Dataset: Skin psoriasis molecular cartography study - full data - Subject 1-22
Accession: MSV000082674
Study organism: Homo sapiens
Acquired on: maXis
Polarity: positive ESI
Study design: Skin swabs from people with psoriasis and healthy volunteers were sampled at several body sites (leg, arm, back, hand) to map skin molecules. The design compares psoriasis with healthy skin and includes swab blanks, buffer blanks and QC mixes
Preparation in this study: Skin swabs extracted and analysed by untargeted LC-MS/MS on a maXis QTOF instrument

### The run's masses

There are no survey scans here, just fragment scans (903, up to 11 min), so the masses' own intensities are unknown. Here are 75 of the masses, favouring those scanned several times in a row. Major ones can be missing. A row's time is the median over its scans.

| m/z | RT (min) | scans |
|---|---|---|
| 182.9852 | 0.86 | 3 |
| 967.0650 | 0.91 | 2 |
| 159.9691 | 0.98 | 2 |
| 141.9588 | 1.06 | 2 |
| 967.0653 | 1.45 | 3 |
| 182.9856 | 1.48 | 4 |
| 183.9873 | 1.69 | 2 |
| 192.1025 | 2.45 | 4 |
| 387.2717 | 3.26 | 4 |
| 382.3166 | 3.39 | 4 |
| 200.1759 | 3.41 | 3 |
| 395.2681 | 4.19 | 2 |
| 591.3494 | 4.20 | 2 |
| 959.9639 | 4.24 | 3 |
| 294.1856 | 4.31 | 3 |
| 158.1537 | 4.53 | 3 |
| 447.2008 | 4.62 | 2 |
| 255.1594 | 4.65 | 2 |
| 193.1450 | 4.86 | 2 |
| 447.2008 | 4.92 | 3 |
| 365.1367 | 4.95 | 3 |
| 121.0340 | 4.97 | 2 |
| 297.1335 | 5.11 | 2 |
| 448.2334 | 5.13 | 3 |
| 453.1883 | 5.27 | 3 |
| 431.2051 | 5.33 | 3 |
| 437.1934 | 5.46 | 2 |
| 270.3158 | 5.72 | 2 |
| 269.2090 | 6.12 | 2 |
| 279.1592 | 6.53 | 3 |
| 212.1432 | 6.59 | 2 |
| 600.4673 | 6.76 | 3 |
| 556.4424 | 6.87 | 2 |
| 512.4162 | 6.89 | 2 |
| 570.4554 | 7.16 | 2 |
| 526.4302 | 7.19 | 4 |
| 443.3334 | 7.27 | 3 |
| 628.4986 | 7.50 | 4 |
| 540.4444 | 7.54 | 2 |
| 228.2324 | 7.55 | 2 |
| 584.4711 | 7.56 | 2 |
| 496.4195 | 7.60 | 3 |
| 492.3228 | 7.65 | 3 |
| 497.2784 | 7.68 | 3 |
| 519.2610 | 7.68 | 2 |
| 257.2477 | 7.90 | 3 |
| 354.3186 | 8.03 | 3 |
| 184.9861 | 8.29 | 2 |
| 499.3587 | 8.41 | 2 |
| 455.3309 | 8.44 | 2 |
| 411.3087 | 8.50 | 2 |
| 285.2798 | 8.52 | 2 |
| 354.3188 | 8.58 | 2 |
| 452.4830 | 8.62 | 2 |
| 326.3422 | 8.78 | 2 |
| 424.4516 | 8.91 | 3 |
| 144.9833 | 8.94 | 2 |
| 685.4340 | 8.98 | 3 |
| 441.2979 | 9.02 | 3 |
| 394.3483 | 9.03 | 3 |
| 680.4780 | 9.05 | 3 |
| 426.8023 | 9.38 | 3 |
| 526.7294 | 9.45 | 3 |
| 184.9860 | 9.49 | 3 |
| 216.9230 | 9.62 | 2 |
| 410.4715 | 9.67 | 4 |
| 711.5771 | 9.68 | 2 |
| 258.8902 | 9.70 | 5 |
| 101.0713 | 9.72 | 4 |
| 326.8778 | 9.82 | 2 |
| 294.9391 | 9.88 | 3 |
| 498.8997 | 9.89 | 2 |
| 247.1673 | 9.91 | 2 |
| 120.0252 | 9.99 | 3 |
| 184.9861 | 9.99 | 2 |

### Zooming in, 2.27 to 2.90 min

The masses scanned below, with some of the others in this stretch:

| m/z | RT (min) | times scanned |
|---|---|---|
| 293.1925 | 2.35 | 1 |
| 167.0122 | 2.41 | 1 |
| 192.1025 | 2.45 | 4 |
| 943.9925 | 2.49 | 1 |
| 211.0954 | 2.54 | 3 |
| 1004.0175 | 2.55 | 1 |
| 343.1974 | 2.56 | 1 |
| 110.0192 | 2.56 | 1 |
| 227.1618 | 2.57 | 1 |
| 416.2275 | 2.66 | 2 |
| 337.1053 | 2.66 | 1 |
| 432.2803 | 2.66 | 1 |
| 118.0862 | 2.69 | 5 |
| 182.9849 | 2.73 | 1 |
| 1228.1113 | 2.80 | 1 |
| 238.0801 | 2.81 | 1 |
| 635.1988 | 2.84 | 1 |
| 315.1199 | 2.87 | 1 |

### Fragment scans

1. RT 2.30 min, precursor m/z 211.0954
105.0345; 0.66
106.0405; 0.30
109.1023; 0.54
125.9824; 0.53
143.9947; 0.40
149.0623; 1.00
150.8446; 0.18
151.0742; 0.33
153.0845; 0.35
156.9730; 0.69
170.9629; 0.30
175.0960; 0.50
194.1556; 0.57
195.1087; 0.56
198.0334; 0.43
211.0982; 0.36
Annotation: Best ion formula, uncertain: C11H15O4+. This scan alone may not settle the call. Some main peaks are unassigned, so the spectrum may be mixed.

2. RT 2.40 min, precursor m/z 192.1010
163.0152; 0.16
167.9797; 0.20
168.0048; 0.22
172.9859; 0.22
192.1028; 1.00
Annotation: Best ion formula, uncertain: C11H14NO2+. This scan alone may not settle the call.

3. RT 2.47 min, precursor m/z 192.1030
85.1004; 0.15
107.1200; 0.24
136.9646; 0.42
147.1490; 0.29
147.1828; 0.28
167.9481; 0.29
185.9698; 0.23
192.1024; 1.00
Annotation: Best ion formula, uncertain: C11H14NO2+. This scan alone may not settle the call. Some main peaks are unassigned, so the spectrum may be mixed.

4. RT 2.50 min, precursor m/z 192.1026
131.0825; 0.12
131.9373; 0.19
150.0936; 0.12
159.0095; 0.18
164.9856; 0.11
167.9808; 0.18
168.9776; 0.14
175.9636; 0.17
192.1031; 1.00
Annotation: Best ion formula, uncertain: C11H14NO2+. This scan alone may not settle the call.

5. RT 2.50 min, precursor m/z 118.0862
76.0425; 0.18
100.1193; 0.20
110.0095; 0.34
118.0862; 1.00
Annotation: The ion is C5H12NO2+.

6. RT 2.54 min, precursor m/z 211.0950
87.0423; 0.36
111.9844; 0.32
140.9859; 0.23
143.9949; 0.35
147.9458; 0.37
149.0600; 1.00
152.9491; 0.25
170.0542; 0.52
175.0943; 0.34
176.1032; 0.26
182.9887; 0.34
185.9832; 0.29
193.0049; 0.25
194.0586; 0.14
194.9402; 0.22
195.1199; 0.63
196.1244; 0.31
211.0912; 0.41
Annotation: Best ion formula, uncertain: C11H15O4+. This scan alone may not settle the call. Some main peaks are unassigned, so the spectrum may be mixed.

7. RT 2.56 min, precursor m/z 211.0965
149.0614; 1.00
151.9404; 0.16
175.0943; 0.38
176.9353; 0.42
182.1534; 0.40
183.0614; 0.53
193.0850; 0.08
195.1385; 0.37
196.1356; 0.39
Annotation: Best ion formula, uncertain: C11H15O4+. This scan alone may not settle the call. Some main peaks are unassigned, so the spectrum may be mixed.

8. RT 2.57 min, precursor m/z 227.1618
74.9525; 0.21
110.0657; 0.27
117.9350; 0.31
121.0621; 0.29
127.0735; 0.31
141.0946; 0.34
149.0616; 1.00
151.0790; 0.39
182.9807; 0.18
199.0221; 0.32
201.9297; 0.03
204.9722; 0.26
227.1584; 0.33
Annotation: Best ion formula, uncertain: C9H19N6O+. Another ion of the same compound would help confirm this. Some main peaks are unassigned, so the spectrum may be mixed.

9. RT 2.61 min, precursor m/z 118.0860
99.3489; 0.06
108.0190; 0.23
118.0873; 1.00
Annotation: Best ion formula, uncertain: C5H12NO2+. This scan alone may not settle the call.

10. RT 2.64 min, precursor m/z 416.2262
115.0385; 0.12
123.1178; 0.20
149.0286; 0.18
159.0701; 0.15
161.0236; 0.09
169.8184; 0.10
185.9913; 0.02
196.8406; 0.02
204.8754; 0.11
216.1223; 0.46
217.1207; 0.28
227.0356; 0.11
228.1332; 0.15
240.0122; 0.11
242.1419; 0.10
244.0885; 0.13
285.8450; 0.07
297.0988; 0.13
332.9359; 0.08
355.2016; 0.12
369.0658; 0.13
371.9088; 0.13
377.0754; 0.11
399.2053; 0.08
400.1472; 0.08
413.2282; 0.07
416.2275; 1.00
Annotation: Not annotated.

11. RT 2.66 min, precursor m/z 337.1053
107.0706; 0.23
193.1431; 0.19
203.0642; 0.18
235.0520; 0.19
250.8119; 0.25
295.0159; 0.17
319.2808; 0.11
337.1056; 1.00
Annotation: The ion is C18H18NaO5+. Another ion of the same compound would help confirm this.

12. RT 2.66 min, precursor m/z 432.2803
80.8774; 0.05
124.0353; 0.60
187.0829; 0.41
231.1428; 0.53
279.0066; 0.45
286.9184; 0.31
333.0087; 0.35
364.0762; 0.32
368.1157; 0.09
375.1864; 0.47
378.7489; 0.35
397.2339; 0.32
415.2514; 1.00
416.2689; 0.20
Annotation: Best ion formula, uncertain: C18H42NO10+. This scan alone may not settle the call. Some main peaks are unassigned, so the spectrum may be mixed.

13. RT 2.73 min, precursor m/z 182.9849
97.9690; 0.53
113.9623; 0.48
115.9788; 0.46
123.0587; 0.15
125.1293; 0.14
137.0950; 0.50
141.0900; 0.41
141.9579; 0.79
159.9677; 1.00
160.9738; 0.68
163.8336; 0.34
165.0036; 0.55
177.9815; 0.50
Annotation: Likely inorganic or metal-containing ion. This scan alone may not settle the call. (p = 0.77)

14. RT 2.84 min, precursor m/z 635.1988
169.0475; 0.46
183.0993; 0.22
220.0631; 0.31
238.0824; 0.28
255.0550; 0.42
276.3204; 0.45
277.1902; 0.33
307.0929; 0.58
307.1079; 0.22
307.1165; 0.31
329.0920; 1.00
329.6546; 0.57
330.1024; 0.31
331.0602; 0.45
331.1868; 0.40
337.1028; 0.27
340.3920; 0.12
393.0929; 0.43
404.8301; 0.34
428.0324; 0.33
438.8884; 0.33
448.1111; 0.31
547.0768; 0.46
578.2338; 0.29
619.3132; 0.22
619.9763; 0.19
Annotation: Best ion formula, uncertain: C28H36NaO15+. This scan alone may not settle the call. (p = 0.67).
Annotated peaks:
393.0929: C20H18NaO7+
331.1868: C18H28NaO4+
331.0602: C20H11O5+
307.0929: C17H16NaO4+
183.0993: C8H16NaO3+
169.0475: C6H10NaO4+

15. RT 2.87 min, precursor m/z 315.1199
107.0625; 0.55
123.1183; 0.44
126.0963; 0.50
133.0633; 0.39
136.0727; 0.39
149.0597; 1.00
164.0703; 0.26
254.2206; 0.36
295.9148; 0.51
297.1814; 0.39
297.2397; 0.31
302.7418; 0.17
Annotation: Best ion formula, uncertain: C18H19O5+. This scan alone may not settle the call. Some main peaks are unassigned, so the spectrum may be mixed.

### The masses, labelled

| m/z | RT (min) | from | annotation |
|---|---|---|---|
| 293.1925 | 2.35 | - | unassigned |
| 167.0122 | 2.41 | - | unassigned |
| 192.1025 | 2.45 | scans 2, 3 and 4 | tentatively C11H14NO2+ |
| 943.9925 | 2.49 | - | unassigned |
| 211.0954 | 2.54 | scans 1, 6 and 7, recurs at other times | tentatively C11H15O4+ (the spectrum may be mixed) (perhaps background, or a peak's tail) |
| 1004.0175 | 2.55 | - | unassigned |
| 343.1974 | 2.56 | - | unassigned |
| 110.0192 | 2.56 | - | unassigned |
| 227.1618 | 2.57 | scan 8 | tentatively C9H19N6O+ (the spectrum may be mixed) |
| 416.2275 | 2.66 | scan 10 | unassigned |
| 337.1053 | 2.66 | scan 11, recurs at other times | probably C18H18NaO5+ (perhaps background, or a peak's tail) |
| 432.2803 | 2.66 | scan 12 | tentatively C18H42NO10+ (the spectrum may be mixed) |
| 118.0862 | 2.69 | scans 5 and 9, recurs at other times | probably C5H12NO2+ (perhaps background, or a peak's tail) |
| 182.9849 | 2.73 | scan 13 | probably an inorganic or metal-containing ion |
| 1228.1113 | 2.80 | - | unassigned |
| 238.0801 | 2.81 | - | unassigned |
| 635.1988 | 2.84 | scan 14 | tentatively C28H36NaO15+ |
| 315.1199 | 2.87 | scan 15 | tentatively C18H19O5+ (the spectrum may be mixed) |